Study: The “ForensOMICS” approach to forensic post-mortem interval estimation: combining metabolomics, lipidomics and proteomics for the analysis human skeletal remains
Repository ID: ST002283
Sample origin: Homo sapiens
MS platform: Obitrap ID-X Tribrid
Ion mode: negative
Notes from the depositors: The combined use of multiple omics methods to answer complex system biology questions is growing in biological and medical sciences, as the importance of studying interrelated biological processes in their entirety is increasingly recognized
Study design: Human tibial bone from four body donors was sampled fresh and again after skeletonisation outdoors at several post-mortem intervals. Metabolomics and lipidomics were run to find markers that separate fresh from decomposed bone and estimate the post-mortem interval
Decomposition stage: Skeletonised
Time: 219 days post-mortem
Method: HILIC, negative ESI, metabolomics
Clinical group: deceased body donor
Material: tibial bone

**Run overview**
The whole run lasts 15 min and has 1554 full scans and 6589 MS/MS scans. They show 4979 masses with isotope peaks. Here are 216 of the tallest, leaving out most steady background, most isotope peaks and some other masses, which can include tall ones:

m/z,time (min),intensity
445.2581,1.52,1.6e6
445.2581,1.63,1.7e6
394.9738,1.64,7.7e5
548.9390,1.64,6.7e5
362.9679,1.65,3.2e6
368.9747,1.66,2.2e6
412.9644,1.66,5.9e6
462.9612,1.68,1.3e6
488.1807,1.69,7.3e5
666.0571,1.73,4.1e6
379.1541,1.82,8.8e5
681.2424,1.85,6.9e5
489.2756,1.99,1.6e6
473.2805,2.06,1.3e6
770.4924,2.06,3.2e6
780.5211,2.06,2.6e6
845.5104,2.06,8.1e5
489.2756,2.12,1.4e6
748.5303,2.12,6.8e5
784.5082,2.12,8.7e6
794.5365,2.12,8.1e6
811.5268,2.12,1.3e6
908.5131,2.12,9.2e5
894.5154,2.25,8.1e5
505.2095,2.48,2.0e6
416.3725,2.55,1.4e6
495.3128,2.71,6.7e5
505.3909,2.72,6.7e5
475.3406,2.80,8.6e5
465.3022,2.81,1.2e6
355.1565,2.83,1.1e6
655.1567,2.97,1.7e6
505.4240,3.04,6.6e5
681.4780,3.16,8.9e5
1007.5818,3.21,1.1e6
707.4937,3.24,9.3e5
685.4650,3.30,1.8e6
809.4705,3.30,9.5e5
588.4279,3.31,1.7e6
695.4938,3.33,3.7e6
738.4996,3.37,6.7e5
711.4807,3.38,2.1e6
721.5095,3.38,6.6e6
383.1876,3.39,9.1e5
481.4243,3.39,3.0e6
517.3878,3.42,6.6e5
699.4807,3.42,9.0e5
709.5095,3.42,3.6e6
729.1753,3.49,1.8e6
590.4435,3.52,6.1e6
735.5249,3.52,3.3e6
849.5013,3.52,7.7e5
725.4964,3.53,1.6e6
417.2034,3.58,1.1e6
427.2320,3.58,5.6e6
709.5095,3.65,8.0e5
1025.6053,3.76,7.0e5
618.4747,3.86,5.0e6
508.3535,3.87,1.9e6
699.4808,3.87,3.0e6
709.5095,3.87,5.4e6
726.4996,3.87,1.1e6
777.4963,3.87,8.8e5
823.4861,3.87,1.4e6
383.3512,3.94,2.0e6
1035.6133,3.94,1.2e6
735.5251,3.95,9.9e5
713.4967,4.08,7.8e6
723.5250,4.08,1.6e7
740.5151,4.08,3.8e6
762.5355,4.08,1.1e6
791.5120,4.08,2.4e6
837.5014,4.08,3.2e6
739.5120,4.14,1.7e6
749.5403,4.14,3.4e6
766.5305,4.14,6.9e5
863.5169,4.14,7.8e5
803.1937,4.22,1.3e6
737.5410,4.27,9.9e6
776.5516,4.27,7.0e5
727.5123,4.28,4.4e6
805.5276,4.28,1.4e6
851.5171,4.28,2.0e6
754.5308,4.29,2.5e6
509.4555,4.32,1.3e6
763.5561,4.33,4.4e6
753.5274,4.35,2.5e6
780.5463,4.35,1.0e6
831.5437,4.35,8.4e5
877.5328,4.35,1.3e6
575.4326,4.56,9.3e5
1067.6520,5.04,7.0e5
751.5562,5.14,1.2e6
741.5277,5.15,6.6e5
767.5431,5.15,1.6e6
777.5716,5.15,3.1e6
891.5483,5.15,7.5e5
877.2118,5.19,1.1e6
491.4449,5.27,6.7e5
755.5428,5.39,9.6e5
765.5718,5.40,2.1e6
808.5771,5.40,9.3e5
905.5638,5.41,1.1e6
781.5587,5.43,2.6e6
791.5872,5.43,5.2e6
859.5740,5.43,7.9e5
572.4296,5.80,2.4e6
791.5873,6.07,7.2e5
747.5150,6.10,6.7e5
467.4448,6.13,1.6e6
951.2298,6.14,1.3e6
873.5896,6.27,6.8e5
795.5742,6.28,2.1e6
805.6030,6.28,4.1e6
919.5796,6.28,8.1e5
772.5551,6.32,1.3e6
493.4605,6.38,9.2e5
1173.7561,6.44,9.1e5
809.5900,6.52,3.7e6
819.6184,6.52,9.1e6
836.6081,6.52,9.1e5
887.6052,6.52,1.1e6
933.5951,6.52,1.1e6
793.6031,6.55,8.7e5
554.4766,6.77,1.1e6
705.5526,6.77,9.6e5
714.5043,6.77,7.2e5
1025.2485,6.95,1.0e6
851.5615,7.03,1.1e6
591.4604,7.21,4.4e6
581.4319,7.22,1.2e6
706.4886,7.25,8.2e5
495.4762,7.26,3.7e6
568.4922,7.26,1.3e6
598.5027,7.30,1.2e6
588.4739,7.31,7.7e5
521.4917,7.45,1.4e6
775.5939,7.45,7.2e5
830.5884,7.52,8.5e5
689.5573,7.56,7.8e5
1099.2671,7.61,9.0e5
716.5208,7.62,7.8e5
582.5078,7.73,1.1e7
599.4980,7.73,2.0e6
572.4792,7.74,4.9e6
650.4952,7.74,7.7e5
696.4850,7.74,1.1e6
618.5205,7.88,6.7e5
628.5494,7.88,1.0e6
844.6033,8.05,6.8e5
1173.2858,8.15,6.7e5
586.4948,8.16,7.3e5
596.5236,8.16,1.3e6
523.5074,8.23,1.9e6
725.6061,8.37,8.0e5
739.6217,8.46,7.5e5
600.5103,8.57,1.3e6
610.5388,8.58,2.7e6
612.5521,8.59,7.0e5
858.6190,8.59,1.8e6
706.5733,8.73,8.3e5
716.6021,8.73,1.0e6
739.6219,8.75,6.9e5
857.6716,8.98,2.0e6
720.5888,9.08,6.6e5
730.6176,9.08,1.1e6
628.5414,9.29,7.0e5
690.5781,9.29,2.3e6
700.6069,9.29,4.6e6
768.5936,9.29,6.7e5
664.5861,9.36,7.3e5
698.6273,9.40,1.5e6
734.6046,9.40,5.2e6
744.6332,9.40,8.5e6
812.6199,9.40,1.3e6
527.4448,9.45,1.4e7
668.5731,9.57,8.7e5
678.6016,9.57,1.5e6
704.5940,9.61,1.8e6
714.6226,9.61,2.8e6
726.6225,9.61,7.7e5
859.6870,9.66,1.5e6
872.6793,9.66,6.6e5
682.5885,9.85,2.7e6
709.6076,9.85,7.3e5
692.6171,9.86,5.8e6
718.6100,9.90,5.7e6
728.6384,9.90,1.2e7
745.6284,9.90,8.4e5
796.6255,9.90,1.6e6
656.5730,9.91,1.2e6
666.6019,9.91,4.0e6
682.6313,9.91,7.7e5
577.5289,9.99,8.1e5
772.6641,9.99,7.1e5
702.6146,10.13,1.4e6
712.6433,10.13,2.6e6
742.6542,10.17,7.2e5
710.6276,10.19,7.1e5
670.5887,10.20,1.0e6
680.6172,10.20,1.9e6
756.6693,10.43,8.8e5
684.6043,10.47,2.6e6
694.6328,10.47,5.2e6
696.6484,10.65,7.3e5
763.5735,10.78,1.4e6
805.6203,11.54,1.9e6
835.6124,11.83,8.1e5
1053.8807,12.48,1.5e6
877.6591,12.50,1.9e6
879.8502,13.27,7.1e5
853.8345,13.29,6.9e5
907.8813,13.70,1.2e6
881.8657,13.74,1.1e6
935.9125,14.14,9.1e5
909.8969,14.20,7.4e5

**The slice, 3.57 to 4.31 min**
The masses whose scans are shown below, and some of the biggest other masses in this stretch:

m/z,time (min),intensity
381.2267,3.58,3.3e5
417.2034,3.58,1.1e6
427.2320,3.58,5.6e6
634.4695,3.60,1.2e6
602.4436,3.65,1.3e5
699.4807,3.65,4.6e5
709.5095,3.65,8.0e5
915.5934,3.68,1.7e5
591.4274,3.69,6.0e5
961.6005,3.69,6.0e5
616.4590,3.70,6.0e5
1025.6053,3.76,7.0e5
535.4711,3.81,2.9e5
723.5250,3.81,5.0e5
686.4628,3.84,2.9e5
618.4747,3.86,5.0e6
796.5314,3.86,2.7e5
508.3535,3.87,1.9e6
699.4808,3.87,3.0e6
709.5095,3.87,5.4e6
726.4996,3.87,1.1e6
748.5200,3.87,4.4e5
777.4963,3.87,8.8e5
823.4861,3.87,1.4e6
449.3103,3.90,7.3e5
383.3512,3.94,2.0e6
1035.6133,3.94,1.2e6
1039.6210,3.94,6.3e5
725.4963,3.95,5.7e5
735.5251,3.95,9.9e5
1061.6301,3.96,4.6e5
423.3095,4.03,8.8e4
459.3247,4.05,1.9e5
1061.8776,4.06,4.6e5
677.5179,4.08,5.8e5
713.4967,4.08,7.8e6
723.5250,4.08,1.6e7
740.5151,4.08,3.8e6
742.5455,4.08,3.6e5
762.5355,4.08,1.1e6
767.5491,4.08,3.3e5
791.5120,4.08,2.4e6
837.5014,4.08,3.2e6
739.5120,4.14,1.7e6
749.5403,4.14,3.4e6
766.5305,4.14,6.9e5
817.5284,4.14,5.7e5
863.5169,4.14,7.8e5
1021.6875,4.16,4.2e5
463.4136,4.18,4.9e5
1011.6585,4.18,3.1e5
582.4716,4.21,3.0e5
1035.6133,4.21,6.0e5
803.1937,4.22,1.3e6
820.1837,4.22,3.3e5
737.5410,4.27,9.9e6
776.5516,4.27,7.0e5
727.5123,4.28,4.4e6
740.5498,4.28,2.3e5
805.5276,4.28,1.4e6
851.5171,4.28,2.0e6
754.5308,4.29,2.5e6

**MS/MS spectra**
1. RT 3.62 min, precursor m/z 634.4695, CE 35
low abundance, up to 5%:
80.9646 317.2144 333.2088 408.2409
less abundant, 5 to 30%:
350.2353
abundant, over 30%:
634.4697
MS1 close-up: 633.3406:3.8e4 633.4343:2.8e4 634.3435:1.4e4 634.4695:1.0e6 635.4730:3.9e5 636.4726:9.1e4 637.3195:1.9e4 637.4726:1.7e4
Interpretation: Best ion formula, uncertain: C34H68NO7S-. Class: Fatty Acyls.
Assigned peaks:
  350.2353 C17H36NO4S-
  408.2409 C19H38NO6S-
  634.4697 precursor

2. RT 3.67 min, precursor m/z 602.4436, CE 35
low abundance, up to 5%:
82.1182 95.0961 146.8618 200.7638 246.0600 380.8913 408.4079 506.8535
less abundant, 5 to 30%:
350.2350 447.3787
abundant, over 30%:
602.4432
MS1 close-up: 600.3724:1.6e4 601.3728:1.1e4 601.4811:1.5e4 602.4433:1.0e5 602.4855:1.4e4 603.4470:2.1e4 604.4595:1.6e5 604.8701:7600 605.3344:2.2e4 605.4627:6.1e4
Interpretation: Best ion formula, uncertain: C33H64NO6S-. A better scan would help confirm this.

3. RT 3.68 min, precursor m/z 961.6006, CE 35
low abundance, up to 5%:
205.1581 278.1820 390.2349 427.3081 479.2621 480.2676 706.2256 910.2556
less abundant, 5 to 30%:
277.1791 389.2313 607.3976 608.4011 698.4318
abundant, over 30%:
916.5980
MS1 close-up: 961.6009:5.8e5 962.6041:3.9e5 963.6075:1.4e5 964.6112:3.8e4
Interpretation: Best ion formula, uncertain: C57H85O12-.
Assigned peaks:
  277.1791 C17H25O3-
  389.2313 C23H33O5-
  607.3976 C38H55O6-

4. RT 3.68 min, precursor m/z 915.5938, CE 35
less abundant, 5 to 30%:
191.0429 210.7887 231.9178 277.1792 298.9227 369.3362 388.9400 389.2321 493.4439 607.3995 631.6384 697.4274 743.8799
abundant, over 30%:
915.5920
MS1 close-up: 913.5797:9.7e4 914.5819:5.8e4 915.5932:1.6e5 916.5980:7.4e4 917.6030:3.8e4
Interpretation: Tentatively CC(C)(C)c1cc(CCC(=O)OCC(CO)(COC(=O)CCc2cc(C(C)(C)C)c(O)c(C(C)(C)C)c2)COC(=O)CCc2cc(C(C)(C)C)c(O)c(C(C)(C)C)c2)cc(C(C)(C)C)c1O (C56H84O10, [M-H]-). Another ion of the same compound would help confirm this.
Assigned peaks:
  277.1792 C17H25O3-
  369.3362 C23H45O3-
  389.2321 C23H33O5-
  493.4439 C35H57O-
  607.3995 C38H55O6-
  697.4274 C41H61O9-
  915.5920 precursor

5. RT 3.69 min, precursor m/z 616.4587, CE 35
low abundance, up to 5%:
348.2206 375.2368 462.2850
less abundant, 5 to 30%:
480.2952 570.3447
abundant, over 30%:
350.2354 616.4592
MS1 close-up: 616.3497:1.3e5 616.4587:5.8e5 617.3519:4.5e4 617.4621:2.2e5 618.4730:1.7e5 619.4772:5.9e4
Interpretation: Ranked ion formulas (unconfirmed): C37H62NO6- 0.53. The first would be C37H63NO6 as [M-H]-.

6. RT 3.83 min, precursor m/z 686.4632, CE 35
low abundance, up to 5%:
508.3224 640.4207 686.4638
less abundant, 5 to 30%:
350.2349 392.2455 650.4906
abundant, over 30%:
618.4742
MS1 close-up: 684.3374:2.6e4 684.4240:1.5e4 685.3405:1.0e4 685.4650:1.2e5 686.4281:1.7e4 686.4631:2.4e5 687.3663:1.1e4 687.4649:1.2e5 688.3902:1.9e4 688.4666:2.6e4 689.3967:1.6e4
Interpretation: Ion C35H69NNaO8S-, likely [M-H+HCOONa]- of C34H69NO6S; structure open. Class: Fatty Acyls. Another ion of the same compound would help confirm this.
Assigned peaks:
  392.2455 C19H38NO5S-
  686.4638 precursor

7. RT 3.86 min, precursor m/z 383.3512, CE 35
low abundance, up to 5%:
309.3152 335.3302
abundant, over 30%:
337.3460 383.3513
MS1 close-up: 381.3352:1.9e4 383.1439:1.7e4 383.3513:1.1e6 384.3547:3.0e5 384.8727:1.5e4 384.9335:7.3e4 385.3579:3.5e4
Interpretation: Composition C24H47O3-; not identified further. Class: Fatty Acyls.
Assigned peaks:
  335.3302 C23H43O- (loss of CH4O2)
  337.3460 C23H45O- (loss of CH2O2)
  383.3513 precursor

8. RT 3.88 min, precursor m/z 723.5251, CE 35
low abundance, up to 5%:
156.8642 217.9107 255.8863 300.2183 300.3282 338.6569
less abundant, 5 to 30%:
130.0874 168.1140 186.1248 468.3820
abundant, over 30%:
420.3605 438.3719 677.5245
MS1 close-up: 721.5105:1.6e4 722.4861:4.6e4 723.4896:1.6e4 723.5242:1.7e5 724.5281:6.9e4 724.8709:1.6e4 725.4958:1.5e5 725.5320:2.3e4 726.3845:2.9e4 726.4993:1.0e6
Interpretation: Ranked ion formulas (unconfirmed): C39H71N4O8- 0.11.

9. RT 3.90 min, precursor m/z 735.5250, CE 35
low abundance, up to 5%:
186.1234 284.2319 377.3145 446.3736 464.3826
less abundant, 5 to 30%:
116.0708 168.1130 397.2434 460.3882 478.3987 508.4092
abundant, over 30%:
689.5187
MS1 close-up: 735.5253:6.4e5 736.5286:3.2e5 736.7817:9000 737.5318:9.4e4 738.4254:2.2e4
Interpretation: Ranked ion formulas (unconfirmed): C40H71N4O8- 0.11. Precursor loses CH2O2 to 689.5187.

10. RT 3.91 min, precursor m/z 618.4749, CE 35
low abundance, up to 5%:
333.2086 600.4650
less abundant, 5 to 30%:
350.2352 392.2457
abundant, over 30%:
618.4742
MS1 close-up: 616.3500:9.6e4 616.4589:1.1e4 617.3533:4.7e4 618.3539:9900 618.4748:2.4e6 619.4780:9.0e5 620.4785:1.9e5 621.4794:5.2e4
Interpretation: Elutes with scan 6, and the two masses fit one molecule, C34H69NO6S, as [M-H+HCOONa]- there and [M-H]- here. That would make the ion C34H68NO6S-.
Assigned peaks:
  350.2352 C17H36NO4S-
  392.2457 C19H38NO5S-
  618.4742 precursor

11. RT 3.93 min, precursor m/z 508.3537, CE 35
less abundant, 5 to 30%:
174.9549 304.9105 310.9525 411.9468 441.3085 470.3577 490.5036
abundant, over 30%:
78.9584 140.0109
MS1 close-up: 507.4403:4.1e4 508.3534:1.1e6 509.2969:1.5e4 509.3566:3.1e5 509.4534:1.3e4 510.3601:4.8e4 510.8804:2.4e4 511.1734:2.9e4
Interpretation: [M-H]- of C29H52NO4P; a weak lead is CC(C)CCCC(C)C1CCC2C3CC=C4CC(OP(=O)(O)OCCN)CCC4(C)C3CCC12C or something close to it.
Assigned peaks:
  78.9584 O3P-
  140.0109 C2H7NO4P-
  441.3085 C25H46O4P- (loss of C4H5N)
Chance of each structure for C29H52NO4P [M-H]-:
  0.32 CC(C)CCCC(C)C1CCC2C3CC=C4CC(OP(=O)(O)OCCN)CCC4(C)C3CCC12C
  0.68 something else

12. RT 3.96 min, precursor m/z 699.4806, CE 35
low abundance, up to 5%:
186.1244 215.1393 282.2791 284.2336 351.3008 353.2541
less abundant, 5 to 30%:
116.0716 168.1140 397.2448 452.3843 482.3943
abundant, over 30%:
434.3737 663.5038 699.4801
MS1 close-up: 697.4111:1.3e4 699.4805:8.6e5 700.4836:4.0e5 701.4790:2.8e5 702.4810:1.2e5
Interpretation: Precursor loses HCl to 663.5038.

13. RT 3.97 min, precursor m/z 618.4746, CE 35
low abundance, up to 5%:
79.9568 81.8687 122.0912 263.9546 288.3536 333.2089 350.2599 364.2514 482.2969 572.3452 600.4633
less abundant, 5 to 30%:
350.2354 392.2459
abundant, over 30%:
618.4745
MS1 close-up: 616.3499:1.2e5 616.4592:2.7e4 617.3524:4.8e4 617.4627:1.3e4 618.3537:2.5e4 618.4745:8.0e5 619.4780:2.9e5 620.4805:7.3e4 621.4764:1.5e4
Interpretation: Elutes with scan 6, and the two masses fit one molecule, C34H69NO6S, as [M-H+HCOONa]- there and [M-H]- here. So this ion is probably C34H68NO6S-.
Assigned peaks:
  350.2354 C17H36NO4S-
  364.2514 C18H38NO4S-
  392.2459 C19H38NO5S-
  600.4633 C34H66NO5S- (loss of H2O)
  618.4745 precursor

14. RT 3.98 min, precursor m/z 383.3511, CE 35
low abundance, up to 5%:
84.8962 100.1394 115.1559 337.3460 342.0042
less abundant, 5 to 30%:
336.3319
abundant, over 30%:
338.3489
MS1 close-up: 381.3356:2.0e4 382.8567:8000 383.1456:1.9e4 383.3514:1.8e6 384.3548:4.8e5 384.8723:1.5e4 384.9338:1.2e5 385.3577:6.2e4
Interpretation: Composition C24H47O3-; not identified further. A better scan would help confirm this. Some main peaks are unassigned, so the spectrum may be mixed.

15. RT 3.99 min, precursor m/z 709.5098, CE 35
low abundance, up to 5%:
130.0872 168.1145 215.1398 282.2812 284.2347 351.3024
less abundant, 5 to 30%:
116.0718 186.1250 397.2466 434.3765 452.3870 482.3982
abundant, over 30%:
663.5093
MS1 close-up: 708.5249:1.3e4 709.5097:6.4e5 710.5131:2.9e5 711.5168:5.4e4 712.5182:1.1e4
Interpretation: Ranked ion formulas (unconfirmed): C38H69N4O8- 0.09.

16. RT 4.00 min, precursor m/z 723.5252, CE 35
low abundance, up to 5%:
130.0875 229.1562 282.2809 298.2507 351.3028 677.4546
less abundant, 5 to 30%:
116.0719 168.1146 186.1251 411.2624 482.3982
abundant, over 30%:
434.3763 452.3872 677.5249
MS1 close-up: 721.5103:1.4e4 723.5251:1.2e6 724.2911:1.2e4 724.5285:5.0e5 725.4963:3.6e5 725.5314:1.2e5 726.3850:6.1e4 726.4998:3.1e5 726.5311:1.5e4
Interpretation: Best ion formula, uncertain: C39H71N4O8-.
Assigned peaks:
  116.0719 C5H10NO2-
  168.1146 C8H14N3O-
  186.1251 C8H16N3O2-
  411.2624 C20H35N4O5-
  434.3763 C26H48N3O2-
  677.5249 C38H69N4O6- (loss of CH2O2)

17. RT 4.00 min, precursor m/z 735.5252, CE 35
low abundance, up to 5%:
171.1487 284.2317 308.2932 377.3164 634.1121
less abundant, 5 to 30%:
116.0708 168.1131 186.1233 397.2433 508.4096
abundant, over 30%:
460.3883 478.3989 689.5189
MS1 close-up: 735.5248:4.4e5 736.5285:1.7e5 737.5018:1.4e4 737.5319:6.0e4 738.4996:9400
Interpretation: Ranked ion formulas (unconfirmed): C40H71N4O8- 0.18. Precursor loses CH2O2 to 689.5189.

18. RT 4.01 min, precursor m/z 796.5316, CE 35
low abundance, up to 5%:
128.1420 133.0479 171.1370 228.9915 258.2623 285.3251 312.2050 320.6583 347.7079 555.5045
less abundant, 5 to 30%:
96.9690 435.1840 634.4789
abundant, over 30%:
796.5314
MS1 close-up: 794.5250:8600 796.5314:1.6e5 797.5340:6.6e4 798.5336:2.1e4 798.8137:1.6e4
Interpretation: Ion C40H79NO12P-, likely [M-H]- of C40H80NO12P; structure open. Class: Sphingolipids. A better scan would help confirm this.
Assigned peaks:
  96.9690 H2O4P-
  171.1370 C10H19O2-
  228.9915 C8H6O6P-
  634.4789 C34H69NO7P-
  796.5314 precursor

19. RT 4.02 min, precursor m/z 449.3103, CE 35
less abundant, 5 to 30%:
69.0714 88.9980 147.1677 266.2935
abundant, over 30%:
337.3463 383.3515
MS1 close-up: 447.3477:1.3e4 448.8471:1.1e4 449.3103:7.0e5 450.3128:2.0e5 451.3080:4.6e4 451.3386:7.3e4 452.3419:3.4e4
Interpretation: Ranked ion formulas (unconfirmed): C24H49O3S2- 0.10.

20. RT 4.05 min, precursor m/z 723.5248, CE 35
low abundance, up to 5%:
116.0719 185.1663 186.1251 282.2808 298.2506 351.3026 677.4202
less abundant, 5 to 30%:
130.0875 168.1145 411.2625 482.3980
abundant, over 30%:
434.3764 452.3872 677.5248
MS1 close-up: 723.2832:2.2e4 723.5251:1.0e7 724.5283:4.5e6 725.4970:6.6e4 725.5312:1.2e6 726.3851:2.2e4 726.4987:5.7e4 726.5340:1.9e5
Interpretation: Best ion formula, uncertain: C39H71N4O8-.
Assigned peaks:
  130.0875 C6H12NO2-
  168.1145 C8H14N3O-
  186.1251 C8H16N3O2-
  411.2625 C20H35N4O5-
  434.3764 C26H48N3O2-
  677.5248 C38H69N4O6- (loss of CH2O2)

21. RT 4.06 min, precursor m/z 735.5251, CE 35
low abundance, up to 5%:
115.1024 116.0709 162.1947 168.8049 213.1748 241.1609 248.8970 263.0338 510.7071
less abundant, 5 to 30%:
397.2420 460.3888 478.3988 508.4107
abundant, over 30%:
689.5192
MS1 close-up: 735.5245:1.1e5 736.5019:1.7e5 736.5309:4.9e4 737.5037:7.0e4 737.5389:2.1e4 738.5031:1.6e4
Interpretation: Ranked ion formulas (unconfirmed): C40H71N4O8- 0.14. Precursor loses CH2O2 to 689.5192.

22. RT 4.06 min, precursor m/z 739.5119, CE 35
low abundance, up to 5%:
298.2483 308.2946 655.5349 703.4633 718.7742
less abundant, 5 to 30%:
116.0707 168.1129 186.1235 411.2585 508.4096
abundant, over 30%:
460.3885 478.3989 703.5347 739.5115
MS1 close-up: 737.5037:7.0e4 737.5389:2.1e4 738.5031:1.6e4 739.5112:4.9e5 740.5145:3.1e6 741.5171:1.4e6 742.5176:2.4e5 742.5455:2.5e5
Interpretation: Precursor loses HCl to 703.5347.

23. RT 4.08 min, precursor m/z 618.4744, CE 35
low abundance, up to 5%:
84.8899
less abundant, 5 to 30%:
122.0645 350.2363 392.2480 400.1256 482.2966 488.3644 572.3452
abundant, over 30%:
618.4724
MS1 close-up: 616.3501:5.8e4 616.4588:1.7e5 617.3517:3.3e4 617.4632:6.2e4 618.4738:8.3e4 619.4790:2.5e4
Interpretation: This mass peaks at the same time as that of scan 6, and the two masses fit one molecule, C34H69NO6S, as [M-H+HCOONa]- there and [M-H]- here. The ion is then C34H68NO6S-.
Assigned peaks:
  122.0645 C4H12NOS-
  350.2363 C17H36NO4S-
  392.2480 C19H38NO5S-
  618.4724 precursor

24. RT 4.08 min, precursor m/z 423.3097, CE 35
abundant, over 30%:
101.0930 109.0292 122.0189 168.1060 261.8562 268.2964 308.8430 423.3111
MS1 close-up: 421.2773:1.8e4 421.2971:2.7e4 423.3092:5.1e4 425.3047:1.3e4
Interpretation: Best ion formula, uncertain: C25H43O5-. A better scan would help confirm this.

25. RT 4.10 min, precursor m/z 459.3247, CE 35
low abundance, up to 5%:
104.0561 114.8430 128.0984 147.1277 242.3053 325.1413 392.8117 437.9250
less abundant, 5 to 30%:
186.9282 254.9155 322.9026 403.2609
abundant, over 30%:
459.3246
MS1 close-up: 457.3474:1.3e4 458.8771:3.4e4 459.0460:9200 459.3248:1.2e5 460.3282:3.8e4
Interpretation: Best ion formula, uncertain: C32H43O2-. Another ion of the same compound would help confirm this.

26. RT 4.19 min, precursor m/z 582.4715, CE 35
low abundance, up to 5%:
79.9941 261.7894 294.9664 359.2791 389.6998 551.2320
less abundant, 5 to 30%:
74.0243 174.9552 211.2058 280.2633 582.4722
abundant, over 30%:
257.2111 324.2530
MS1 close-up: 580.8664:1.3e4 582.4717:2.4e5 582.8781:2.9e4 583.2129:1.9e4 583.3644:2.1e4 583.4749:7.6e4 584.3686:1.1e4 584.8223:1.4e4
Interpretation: Composition C34H64NO6-; not identified further. Class: Carboxylic acids and derivatives.
Assigned peaks:
  74.0243 C2H4NO2-
  211.2058 C14H27O-
  257.2111 C15H29O3-
  280.2633 C18H34NO-
  324.2530 C19H34NO3-
  582.4722 precursor

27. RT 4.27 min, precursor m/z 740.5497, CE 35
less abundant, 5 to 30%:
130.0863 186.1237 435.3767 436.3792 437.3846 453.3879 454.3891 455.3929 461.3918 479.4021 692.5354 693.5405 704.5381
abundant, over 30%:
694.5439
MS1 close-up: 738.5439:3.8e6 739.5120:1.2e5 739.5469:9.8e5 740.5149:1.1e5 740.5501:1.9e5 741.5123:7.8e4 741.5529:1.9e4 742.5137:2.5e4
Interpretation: Ranked ion formulas (unconfirmed): C42H80NO5P2- 0.19. Precursor loses CH2O2 to 694.5439.

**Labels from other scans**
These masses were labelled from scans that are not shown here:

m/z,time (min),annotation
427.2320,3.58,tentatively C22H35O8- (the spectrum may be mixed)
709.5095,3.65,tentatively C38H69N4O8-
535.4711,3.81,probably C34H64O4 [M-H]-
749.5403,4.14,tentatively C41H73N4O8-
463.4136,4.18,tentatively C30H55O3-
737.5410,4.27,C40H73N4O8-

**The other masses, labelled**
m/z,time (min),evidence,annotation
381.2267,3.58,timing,probably [M-H]- of the molecule that gives 427.2320 (tentatively C21H34O6)
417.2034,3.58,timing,probably [M+Cl]- of the molecule that gives 427.2320 (tentatively C21H34O6)
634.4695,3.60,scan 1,tentatively C34H68NO7S-
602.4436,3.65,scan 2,tentatively C33H64NO6S-
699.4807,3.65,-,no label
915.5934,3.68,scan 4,"tentatively CC(C)(C)c1cc(CCC(=O)OCC(CO)(COC(=O)CCc2cc(C(C)(C)C)c(O)c(C(C)(C)C)c2)COC(=O)CCc2cc(C(C)(C)C)c(O)c(C(C)(C)C)c2)cc(C(C)(C)C)c1O, C56H84O10 [M-H]-, usually a lab contaminant"
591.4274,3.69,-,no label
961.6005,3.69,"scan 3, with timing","probably [M+HCOO]- of the molecule that gives 915.5934 (C56H84O10), usually a lab contaminant"
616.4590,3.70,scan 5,no label
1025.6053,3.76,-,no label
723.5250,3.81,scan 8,no label
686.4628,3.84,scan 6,probably C34H69NO6S [M-H+HCOONa]-
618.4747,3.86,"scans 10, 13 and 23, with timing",probably [M-H]- of the molecule that gives 686.4628 (C34H69NO6S)
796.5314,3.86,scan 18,probably C40H80NO12P [M-H]-
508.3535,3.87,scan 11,"tentatively CC(C)CCCC(C)C1CCC2C3CC=C4CC(OP(=O)(O)OCCN)CCC4(C)C3CCC12C or an isomer, C29H52NO4P [M-H]-"
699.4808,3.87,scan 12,no label
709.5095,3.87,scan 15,no label
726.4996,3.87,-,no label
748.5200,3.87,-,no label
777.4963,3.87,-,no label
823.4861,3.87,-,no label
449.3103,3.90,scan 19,no label
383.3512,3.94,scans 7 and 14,C24H47O3-
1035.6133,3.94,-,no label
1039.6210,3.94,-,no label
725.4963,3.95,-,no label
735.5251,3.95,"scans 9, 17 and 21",no label
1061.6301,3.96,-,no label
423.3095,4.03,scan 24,tentatively C25H43O5-
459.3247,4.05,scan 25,tentatively C32H43O2-
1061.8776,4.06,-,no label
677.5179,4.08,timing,probably [M-H]- of the molecule that gives 723.5250 (tentatively C38H70N4O6)
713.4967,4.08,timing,probably [M+Cl]- of the molecule that gives 723.5250 (tentatively C38H70N4O6)
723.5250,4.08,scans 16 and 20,"tentatively C39H71N4O8-, which with 677.5179, 713.4967, 740.5151 and 791.5120 fits [M+HCOO]- of C38H70N4O6"
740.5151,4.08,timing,probably [M+NO3]- of the molecule that gives 723.5250 (tentatively C38H70N4O6)
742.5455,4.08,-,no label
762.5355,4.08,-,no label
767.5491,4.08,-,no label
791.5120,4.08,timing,probably [M+HCOO+HCOONa]- of the molecule that gives 723.5250 (tentatively C38H70N4O6)
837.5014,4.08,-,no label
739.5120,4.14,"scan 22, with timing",probably [M+Cl]- of the molecule that gives 749.5403 (tentatively C40H72N4O6)
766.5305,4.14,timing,probably [M+NO3]- of the molecule that gives 749.5403 (tentatively C40H72N4O6)
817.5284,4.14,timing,probably [M+HCOO+HCOONa]- of the molecule that gives 749.5403 (tentatively C40H72N4O6)
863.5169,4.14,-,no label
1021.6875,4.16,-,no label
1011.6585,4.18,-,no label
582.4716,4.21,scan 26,C34H64NO6-
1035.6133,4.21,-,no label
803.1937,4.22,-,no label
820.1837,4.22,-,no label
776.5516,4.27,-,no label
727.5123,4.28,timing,probably [M+Cl]- of the molecule that gives 737.5410 (C39H72N4O6)
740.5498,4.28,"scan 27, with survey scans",probably an isotope peak of 737.5410
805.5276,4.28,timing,probably [M+HCOO+HCOONa]- of the molecule that gives 737.5410 (C39H72N4O6)
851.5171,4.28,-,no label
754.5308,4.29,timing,probably [M+NO3]- of the molecule that gives 737.5410 (C39H72N4O6)

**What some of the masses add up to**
- At 3.58 min, 3 masses probably come from one molecule, C21H34O6: 427.2320 [M+HCOO]-, 381.2267 [M-H]- and 417.2034 [M+Cl]-.
- At 3.68 min, 2 masses probably come from one molecule, tentatively CC(C)(C)c1cc(CCC(=O)OCC(CO)(COC(=O)CCc2cc(C(C)(C)C)c(O)c(C(C)(C)C)c2)COC(=O)CCc2cc(C(C)(C)C)c(O)c(C(C)(C)C)c2)cc(C(C)(C)C)c1O (C56H84O10), usually a lab contaminant: 915.5934 [M-H]- and 961.6005 [M+HCOO]-.
- At 3.84 min, 2 masses probably come from one molecule, C34H69NO6S: 686.4628 [M-H+HCOONa]- and 618.4747 [M-H]-.
- At 4.08 min, 5 masses probably come from one molecule, C38H70N4O6: 723.5250 [M+HCOO]-, 677.5179 [M-H]-, 713.4967 [M+Cl]-, 740.5151 [M+NO3]- and 791.5120 [M+HCOO+HCOONa]-.
- At 4.14 min, 4 masses probably come from one molecule, C40H72N4O6: 749.5403 [M+HCOO]-, 739.5120 [M+Cl]-, 766.5305 [M+NO3]- and 817.5284 [M+HCOO+HCOONa]-.
- At 4.27 min, 4 masses probably come from one molecule, C39H72N4O6: 737.5410 [M+HCOO]-, 727.5123 [M+Cl]-, 754.5308 [M+NO3]- and 805.5276 [M+HCOO+HCOONa]-.